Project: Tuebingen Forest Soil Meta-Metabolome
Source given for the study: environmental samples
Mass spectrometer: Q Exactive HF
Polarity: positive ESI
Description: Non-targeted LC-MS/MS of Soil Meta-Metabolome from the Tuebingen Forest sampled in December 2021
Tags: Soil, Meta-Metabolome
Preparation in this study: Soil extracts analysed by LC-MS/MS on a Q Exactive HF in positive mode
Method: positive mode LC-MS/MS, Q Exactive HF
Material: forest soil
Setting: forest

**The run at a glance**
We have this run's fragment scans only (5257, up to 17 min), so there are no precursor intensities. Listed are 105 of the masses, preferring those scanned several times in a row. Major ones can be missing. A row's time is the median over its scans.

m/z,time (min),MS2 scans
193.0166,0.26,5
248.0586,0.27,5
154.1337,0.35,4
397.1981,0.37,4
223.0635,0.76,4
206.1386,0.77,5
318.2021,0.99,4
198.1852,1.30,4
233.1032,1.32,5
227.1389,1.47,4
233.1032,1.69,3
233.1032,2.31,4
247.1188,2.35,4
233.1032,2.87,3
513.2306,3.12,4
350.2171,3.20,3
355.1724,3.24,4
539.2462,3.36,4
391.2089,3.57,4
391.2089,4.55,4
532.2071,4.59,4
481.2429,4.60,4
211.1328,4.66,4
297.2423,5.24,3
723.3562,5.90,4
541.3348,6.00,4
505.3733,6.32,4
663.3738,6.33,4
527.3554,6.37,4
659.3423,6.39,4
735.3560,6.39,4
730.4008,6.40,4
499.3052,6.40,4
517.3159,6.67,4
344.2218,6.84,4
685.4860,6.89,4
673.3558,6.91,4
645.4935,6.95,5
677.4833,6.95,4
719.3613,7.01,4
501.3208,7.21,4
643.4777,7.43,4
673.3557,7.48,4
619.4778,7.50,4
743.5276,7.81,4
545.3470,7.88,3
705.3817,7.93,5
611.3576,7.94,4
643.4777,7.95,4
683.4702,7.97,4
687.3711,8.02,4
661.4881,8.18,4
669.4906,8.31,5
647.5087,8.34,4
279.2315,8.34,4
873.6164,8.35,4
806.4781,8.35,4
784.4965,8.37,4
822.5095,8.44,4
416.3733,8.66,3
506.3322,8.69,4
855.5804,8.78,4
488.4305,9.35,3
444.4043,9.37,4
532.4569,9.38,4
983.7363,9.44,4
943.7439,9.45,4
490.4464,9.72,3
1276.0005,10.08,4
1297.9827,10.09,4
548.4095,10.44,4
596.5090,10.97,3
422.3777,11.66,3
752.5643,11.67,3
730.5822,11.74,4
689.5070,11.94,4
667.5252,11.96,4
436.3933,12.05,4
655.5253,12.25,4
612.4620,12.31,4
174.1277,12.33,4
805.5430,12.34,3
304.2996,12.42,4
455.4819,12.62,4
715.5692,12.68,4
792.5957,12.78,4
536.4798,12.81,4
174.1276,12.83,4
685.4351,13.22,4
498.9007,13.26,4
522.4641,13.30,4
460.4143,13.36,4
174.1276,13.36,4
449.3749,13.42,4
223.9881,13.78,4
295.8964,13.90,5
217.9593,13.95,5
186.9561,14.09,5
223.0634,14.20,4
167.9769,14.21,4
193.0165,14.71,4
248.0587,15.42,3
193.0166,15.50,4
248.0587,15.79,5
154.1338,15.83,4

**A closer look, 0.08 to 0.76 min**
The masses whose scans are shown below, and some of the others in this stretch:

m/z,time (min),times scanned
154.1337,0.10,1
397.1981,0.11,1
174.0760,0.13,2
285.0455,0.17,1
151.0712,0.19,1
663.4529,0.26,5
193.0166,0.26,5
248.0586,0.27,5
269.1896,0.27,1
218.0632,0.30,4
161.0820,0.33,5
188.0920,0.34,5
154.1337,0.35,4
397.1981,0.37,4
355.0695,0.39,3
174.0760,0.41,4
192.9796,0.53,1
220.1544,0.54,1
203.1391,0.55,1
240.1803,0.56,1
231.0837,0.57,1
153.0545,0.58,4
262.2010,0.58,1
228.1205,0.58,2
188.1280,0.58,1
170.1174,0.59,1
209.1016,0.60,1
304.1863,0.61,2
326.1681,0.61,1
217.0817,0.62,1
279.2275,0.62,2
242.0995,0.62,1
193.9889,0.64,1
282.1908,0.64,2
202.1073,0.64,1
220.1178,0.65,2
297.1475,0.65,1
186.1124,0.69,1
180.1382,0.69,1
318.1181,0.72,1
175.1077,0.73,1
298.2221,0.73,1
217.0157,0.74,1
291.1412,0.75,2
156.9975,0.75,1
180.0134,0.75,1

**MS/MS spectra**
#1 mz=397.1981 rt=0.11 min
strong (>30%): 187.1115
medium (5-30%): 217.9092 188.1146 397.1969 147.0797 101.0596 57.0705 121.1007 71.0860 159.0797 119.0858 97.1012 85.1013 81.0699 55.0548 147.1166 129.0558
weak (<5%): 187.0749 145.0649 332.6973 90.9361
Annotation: Best ion formula, uncertain: C22H30NaO5+. (p = 0.58).
Peak formulas, by exact mass:
- 397.1969 C22H30NaO5+ (precursor)
- 187.1115 C13H15O+
- 187.0749 C12H11O2+
- 159.0797 C11H11O+
- 147.0797 C10H11O+
- 145.0649 C10H9O+
- 119.0858 C9H11+
- 101.0596 C5H9O2+
- 97.1012 C7H13+
- 85.1013 C6H13+
- 81.0699 C6H9+
- 71.0860 C5H11+
- 57.0705 C4H9+
- 55.0548 C4H7+

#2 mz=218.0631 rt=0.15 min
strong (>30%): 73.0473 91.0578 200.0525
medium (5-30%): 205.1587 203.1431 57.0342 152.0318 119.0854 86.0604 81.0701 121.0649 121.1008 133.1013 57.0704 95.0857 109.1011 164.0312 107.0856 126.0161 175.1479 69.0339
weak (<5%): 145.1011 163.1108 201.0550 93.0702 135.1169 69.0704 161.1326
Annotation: The ion is C6H13NNaO6+. Another ion of the same compound would help confirm this. Some main peaks are unassigned, so the spectrum may be mixed.

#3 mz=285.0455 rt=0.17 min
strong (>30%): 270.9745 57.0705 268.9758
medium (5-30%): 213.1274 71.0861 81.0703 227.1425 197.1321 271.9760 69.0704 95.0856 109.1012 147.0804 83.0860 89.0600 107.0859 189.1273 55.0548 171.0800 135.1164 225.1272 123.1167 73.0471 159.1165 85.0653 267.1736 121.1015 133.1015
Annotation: By mass alone: 83.0860 C6H11+, 81.0703 C6H9+. No confident formula. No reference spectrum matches.

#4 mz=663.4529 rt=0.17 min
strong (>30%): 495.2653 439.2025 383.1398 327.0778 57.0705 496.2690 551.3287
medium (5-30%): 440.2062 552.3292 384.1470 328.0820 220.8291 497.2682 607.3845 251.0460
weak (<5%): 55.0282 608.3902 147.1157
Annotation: [M+H]+ of C42H63O4P; probably Tris(2,4-di-tert-butylphenyl)phosphate, CC(C)(C)c1ccc(OP(=O)(Oc2ccc(C(C)(C)C)cc2C(C)(C)C)Oc2ccc(C(C)(C)C)cc2C(C)(C)C)c(C(C)(C)C)c1 or a near isomer. (p = 0.77). Class: Organic phosphoric acids and derivatives.
Peak formulas, by exact mass:
- 551.3287 C34H48O4P+ (loss of C8H16)
- 495.2653 C30H40O4P+ (loss of C12H24)
- 439.2025 C26H32O4P+
- 327.0778 C18H16O4P+
- 57.0705 C4H9+
Chance of each structure for C42H63O4P [M+H]+:
- Tris(2,4-di-tert-butylphenyl)phosphate, CC(C)(C)c1ccc(OP(=O)(Oc2ccc(C(C)(C)C)cc2C(C)(C)C)Oc2ccc(C(C)(C)C)cc2C(C)(C)C)c(C(C)(C)C)c1 (42%)
- other (58%)

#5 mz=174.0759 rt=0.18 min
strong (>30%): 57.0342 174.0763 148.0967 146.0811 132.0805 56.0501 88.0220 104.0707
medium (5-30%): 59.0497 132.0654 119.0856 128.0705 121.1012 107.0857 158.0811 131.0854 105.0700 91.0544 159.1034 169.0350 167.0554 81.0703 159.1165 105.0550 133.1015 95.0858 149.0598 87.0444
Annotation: The ion is C7H12NO4+.

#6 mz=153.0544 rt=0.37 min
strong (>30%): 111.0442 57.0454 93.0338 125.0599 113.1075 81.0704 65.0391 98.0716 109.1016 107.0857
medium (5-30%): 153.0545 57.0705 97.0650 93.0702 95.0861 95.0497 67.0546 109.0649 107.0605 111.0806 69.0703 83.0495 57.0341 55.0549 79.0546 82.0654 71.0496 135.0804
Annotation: Ion C8H9O3+, likely [M+H]+ of C8H8O3; structure open. (p = 0.70).
Peak formulas, by exact mass:
- 153.0545 C8H9O3+ (precursor)
- 125.0599 C7H9O2+ (loss of CO)
- 111.0442 C6H7O2+ (loss of C2H2O)
- 109.0649 C7H9O+ (loss of CO2)
- 97.0650 C6H9O+ (loss of C2O2)
- 95.0497 C6H7O+ (loss of C2H2O2)
- 93.0338 C6H5O+ (loss of C2H4O2)
- 83.0495 C5H7O+ (loss of C3H2O2)
- 81.0704 C6H9+ (loss of C2O3)
- 79.0546 C6H7+ (loss of C2H2O3)
- 71.0496 C4H7O+ (loss of C4H2O2)
- 69.0703 C5H9+ (loss of C3O3)
- 67.0546 C5H7+ (loss of C3H2O3)
- 65.0391 C5H5+ (loss of C3H4O3)
- 57.0341 C3H5O+ (loss of C5H4O2)
- 55.0549 C4H7+ (loss of C4H2O3)

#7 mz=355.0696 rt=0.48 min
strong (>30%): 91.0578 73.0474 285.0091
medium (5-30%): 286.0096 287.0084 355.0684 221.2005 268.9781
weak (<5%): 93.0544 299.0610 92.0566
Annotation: Reads as siloxane background ion. (p = 0.95)

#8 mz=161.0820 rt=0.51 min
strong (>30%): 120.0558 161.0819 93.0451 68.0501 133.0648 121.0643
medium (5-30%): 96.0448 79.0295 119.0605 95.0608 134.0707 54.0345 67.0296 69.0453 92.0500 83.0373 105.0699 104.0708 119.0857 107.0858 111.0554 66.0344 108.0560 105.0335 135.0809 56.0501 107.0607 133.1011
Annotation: The ion is C8H9N4+. (p = 1.00).
Peak formulas, by exact mass:
- 161.0819 C8H9N4+ (precursor)
- 134.0707 C7H8N3+ (loss of HCN)
- 121.0643 C6H7N3+•
- 120.0558 C6H6N3+ (loss of C2H3N)
- 119.0605 C7H7N2+ (loss of CH2N2)
- 108.0560 C5H6N3+ (loss of C3H3N)
- 107.0607 C6H7N2+ (loss of C2H2N2)
- 95.0608 C5H7N2+ (loss of C3H2N2)
- 93.0451 C5H5N2+ (loss of C3H4N2)
- 92.0500 C6H6N+ (loss of C2H3N3)
- 79.0295 C4H3N2+ (loss of C4H6N2)
- 69.0453 C3H5N2+ (loss of C5H4N2)
- 68.0501 C4H6N+ (loss of C4H3N3)
- 67.0296 C3H3N2+ (loss of C5H6N2)
- 66.0344 C4H4N+ (loss of C4H5N3)
- 56.0501 C3H6N+ (loss of C5H3N3)
- 54.0345 C3H4N+ (loss of C5H5N3)

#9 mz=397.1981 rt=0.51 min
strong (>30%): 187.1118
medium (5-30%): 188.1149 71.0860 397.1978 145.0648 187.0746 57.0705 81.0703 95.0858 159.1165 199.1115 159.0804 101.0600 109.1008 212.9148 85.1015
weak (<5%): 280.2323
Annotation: Best ion formula, uncertain: C22H30NaO5+. (p = 0.58).
Peak formulas, by exact mass:
- 397.1978 C22H30NaO5+ (precursor)
- 199.1115 C14H15O+ (loss of C8H15NaO4)
- 187.1118 C13H15O+
- 187.0746 C12H11O2+
- 159.0804 C11H11O+
- 145.0648 C10H9O+
- 109.1008 C8H13+
- 101.0600 C5H9O2+
- 95.0858 C7H11+
- 85.1015 C6H13+
- 81.0703 C6H9+
- 71.0860 C5H11+
- 57.0705 C4H9+

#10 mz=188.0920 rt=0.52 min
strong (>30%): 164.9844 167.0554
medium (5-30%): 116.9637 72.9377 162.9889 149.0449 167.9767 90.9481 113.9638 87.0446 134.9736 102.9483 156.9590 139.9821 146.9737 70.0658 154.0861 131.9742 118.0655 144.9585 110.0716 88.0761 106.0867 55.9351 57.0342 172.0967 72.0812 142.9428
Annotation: Reads as siloxane background ion. A better scan would help confirm this. (p = 0.93)

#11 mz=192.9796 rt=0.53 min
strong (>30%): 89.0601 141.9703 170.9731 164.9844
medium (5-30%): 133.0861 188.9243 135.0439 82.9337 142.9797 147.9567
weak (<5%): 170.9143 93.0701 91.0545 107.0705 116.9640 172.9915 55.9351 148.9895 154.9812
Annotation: Reads as inorganic or metal-containing ion. A better scan would help confirm this. (p = 0.78)

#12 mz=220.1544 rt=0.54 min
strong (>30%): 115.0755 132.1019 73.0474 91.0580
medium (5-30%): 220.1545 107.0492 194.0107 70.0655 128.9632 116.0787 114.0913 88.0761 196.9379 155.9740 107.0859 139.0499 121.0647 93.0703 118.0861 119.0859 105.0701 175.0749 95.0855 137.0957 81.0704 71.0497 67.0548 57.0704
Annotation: Best ion formula, uncertain: C10H22NO4+. (p = 0.58).
Peak formulas, by exact mass:
- 220.1545 C10H22NO4+ (precursor)
- 137.0957 C9H13O+
- 132.1019 C6H14NO2+ (loss of C4H8O2)
- 121.0647 C8H9O+
- 119.0859 C9H11+
- 118.0861 C5H12NO2+ (loss of C5H10O2)
- 115.0755 C6H11O2+ (loss of C4H11NO2)
- 114.0913 C6H12NO+ (loss of C4H10O3)
- 107.0859 C8H11+
- 107.0492 C7H7O+
- 105.0701 C8H9+
- 95.0855 C7H11+
- 93.0703 C7H9+
- 88.0761 C4H10NO+ (loss of C6H12O3)
- 81.0704 C6H9+
- 71.0497 C4H7O+ (loss of C6H15NO3)
- 70.0655 C4H8N+ (loss of C6H14O4)
- 67.0548 C5H7+
- 57.0704 C4H9+ (loss of C6H13NO4)

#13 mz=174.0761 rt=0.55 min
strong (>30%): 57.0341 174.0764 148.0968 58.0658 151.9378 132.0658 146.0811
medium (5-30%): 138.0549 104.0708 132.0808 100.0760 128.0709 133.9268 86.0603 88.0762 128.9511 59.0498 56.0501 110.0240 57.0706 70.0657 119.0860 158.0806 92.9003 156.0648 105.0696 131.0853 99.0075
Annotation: The ion is C7H12NO4+. (p = 0.98).
Peak formulas, by exact mass:
- 174.0764 C7H12NO4+ (precursor)
- 156.0648 C7H10NO3+ (loss of H2O)
- 146.0811 C6H12NO3+ (loss of CO)
- 138.0549 C7H8NO2+ (loss of 2 H2O)
- 132.0658 C5H10NO3+ (loss of C2H2O)
- 128.0709 C6H10NO2+ (loss of CH2O2)
- 110.0240 C5H4NO2+
- 104.0708 C4H10NO2+ (loss of C3H2O2)
- 100.0760 C5H10NO+ (loss of C2H2O3)
- 99.0075 C4H3O3+ (loss of C3H9NO)
- 88.0762 C4H10NO+ (loss of C3H2O3)
- 86.0603 C4H8NO+ (loss of C3H4O3)
- 70.0657 C4H8N+ (loss of C3H4O4)
- 59.0498 C3H7O+ (loss of C4H5NO3)
- 58.0658 C3H8N+ (loss of C4H4O4)
- 57.0706 C4H9+ (loss of C3H3NO4)
- 57.0341 C3H5O+ (loss of C4H7NO3)
- 56.0501 C3H6N+ (loss of C4H6O4)

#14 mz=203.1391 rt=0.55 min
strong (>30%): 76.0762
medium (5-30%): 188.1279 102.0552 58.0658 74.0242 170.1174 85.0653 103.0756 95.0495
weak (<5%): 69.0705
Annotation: Best ion formula, uncertain: C9H19N2O3+. (p = 0.88).
Peak formulas, by exact mass:
- 103.0756 C5H11O2+ (loss of C4H8N2O)
- 102.0552 C4H8NO2+ (loss of C5H11NO)
- 95.0495 C6H7O+
- 85.0653 C5H9O+ (loss of C4H10N2O2)
- 76.0762 C3H10NO+ (loss of C6H9NO2)
- 74.0242 C2H4NO2+ (loss of C7H15NO)
- 69.0705 C5H9+ (loss of C4H10N2O3)
- 58.0658 C3H8N+ (loss of C6H11NO3)

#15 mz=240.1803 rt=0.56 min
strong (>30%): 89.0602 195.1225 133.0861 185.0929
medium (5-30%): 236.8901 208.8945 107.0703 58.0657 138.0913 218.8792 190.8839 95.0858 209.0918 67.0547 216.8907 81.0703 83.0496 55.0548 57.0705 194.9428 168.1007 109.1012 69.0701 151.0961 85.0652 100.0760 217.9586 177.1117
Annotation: Best ion formula, uncertain: C10H26NO5+. The call may need more than this one scan. (p = 0.82).
Peak formulas, by exact mass:
- 195.1225 C8H19O5+ (loss of C2H7N)
- 177.1117 C8H17O4+
- 151.0961 C6H15O4+ (loss of C4H11NO)
- 109.1012 C8H13+
- 107.0703 C4H11O3+ (loss of C6H15NO2)
- 95.0858 C7H11+
- 89.0602 C4H9O2+
- 85.0652 C5H9O+
- 83.0496 C5H7O+
- 81.0703 C6H9+
- 69.0701 C5H9+
- 67.0547 C5H7+
- 57.0705 C4H9+
- 55.0548 C4H7+
Chance of each structure for C10H22O5 [M+NH4]+:
- 3,6,9,12-Tetraoxatetradecan-1-ol, CCOCCOCCOCCOCCO (36%)
- other (64%)

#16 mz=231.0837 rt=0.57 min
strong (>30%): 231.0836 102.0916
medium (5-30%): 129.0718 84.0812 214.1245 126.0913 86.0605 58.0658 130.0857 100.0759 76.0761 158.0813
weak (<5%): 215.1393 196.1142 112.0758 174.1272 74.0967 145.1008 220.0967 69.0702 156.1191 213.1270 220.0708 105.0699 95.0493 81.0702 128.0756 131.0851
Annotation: By mass alone: 158.0813 C7H12NO3+, 126.0913 C7H12NO+, 112.0758 C6H10NO+, 105.0699 C8H9+, 100.0759 C5H10NO+, 95.0493 C6H7O+, 84.0812 C5H10N+, 81.0702 C6H9+, 76.0761 C3H10NO+, 69.0702 C5H9+. Possible markers: 84.0812 (lysine or pipecolate immonium). No confident formula. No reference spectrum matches.

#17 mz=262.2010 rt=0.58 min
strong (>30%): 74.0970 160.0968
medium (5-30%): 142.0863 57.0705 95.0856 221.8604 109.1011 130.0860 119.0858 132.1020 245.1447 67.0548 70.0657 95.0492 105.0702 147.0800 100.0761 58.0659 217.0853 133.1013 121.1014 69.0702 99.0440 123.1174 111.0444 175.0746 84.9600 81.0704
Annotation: Best ion formula, uncertain: C13H28NO4+. (p = 0.63).
Peak formulas, by exact mass:
- 160.0968 C7H14NO3+ (loss of C6H14O)
- 142.0863 C7H12NO2+
- 132.1020 C6H14NO2+ (loss of C7H14O2)
- 130.0860 C6H12NO2+ (loss of C7H16O2)
- 119.0858 C9H11+
- 111.0444 C6H7O2+
- 109.1011 C8H13+
- 105.0702 C8H9+
- 100.0761 C5H10NO+ (loss of C8H18O3)
- 99.0440 C5H7O2+
- 95.0856 C7H11+
- 95.0492 C6H7O+
- 81.0704 C6H9+
- 74.0970 C4H12N+ (loss of C9H16O4)
- 70.0657 C4H8N+ (loss of C9H20O4)
- 69.0702 C5H9+ (loss of C8H19NO4)
- 67.0548 C5H7+
- 58.0659 C3H8N+
- 57.0705 C4H9+

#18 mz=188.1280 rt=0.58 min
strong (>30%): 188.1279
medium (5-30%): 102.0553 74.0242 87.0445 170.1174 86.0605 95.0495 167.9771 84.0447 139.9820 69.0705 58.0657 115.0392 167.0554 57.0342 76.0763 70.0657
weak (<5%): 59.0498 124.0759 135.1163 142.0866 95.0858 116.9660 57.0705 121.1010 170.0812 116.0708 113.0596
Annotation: The ion is C9H18NO3+. (p = 1.00).
Peak formulas, by exact mass:
- 188.1279 C9H18NO3+ (precursor)
- 170.1174 C9H16NO2+ (loss of H2O)
- 142.0866 C7H12NO2+ (loss of C2H6O)
- 124.0759 C7H10NO+
- 116.0708 C5H10NO2+ (loss of C4H8O)
- 115.0392 C5H7O3+ (loss of C4H11N)
- 113.0596 C6H9O2+ (loss of C3H9NO)
- 102.0553 C4H8NO2+ (loss of C5H10O)
- 95.0858 C7H11+ (loss of C2H7NO3)
- 95.0495 C6H7O+
- 87.0445 C4H7O2+ (loss of C5H11NO)
- 86.0605 C4H8NO+ (loss of C5H10O2)
- 84.0447 C4H6NO+ (loss of C5H12O2)
- 76.0763 C3H10NO+ (loss of C6H8O2)
- 74.0242 C2H4NO2+ (loss of C7H14O)
- 70.0657 C4H8N+ (loss of C5H10O3)
- 69.0705 C5H9+ (loss of C4H9NO3)
- 59.0498 C3H7O+ (loss of C6H11NO2)
- 58.0657 C3H8N+ (loss of C6H10O3)
- 57.0705 C4H9+ (loss of C5H9NO3)
- 57.0342 C3H5O+ (loss of C6H13NO2)

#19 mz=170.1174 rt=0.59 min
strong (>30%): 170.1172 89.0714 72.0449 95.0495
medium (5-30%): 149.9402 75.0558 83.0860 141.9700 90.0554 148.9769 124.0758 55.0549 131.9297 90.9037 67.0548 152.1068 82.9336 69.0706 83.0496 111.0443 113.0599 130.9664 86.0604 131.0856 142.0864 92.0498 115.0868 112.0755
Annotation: Best ion formula, uncertain: C9H16NO2+. May be an in-source fragment. (p = 0.87).
Peak formulas, by exact mass:
- 170.1172 C9H16NO2+ (precursor)
- 152.1068 C9H14NO+ (loss of H2O)
- 142.0864 C7H12NO2+ (loss of C2H4)
- 124.0758 C7H10NO+ (loss of C2H6O)
- 113.0599 C6H9O2+ (loss of C3H7N)
- 112.0755 C6H10NO+ (loss of C3H6O)
- 111.0443 C6H7O2+ (loss of C3H9N)
- 95.0495 C6H7O+ (loss of C3H9NO)
- 92.0498 C6H6N+
- 90.0554 C3H8NO2+ (loss of C6H8)
- 86.0604 C4H8NO+ (loss of C5H8O)
- 83.0860 C6H11+ (loss of C3H5NO2)
- 83.0496 C5H7O+ (loss of C4H9NO)
- 72.0449 C3H6NO+ (loss of C6H10O)
- 69.0706 C5H9+ (loss of C4H7NO2)
- 67.0548 C5H7+ (loss of C4H9NO2)
- 55.0549 C4H7+ (loss of C5H9NO2)

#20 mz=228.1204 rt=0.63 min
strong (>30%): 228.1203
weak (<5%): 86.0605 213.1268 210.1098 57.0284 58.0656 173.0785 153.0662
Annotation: Ion C9H19NNaO4+, likely [M+Na]+ of C9H19NO4; structure open. Another ion of the same compound would help confirm this. (p = 0.93).
Peak formulas, by exact mass:
- 228.1203 C9H19NNaO4+ (precursor)
- 210.1098 C9H17NNaO3+ (loss of H2O)
- 173.0785 C6H14NaO4+ (loss of C3H5N)
- 86.0605 C4H8NO+ (loss of C5H11NaO3)
- 58.0656 C3H8N+ (loss of C6H11NaO4)

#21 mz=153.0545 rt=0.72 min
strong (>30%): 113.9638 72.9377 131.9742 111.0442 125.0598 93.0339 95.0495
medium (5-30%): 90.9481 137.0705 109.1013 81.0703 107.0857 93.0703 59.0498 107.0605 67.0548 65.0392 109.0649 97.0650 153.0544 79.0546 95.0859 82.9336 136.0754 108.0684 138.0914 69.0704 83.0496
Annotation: The ion is C8H9O3+. Some main peaks are unassigned, so the spectrum may be mixed.

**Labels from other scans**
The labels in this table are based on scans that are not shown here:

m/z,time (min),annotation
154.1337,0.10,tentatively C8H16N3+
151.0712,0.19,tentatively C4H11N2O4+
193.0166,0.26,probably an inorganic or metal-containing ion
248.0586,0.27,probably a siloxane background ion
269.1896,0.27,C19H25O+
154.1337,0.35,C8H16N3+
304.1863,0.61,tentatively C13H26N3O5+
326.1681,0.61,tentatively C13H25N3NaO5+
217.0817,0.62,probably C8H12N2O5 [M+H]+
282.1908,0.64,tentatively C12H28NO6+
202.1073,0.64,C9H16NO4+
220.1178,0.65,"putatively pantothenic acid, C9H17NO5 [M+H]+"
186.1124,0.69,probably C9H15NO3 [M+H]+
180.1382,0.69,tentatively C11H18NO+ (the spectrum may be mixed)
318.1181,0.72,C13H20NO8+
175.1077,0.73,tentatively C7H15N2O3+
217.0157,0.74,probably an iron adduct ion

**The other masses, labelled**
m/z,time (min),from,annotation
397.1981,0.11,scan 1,tentatively C22H30NaO5+
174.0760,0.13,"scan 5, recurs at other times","probably C7H12NO4+ (perhaps background, or a peak's tail)"
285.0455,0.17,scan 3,not assigned
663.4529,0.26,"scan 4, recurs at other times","likely Tris(2,4-di-tert-butylphenyl)phosphate or an isomer, C42H63O4P [M+H]+, usually a lab contaminant (perhaps background, or a peak's tail)"
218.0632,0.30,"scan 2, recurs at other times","probably C6H13NNaO6+ (the spectrum may be mixed) (perhaps background, or a peak's tail)"
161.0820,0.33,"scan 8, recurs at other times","C8H9N4+ (perhaps background, or a peak's tail)"
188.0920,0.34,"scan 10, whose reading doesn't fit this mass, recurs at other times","not assigned (perhaps background, or a peak's tail)"
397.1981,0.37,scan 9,tentatively C22H30NaO5+
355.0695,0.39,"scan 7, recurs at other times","probably a siloxane background ion (perhaps background, or a peak's tail)"
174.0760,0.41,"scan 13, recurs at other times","C7H12NO4+ (perhaps background, or a peak's tail)"
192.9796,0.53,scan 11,probably an inorganic or metal-containing ion
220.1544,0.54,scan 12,tentatively C10H22NO4+
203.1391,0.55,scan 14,tentatively C9H19N2O3+
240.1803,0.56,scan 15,tentatively C10H26NO5+
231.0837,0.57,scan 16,not assigned
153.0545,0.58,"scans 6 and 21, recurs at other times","probably C8H8O3 [M+H]+ (perhaps background, or a peak's tail)"
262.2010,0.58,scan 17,tentatively C13H28NO4+
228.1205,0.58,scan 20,probably C9H19NO4 [M+Na]+
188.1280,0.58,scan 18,C9H18NO3+
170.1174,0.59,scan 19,tentatively C9H16NO2+
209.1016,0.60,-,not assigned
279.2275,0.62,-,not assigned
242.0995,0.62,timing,probably [M+Na]+ of the molecule that gives 220.1178 (putatively pantothenic acid)
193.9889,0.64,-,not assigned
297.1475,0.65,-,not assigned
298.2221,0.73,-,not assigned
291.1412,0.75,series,"probably a PEG-type polymer or detergent, one of a series with steps of C2H4O"
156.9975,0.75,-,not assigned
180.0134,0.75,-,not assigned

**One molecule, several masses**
- At 0.65 min, 2 masses probably come from one molecule, putatively pantothenic acid (C9H17NO5): 220.1178 [M+H]+ and 242.0995 [M+Na]+.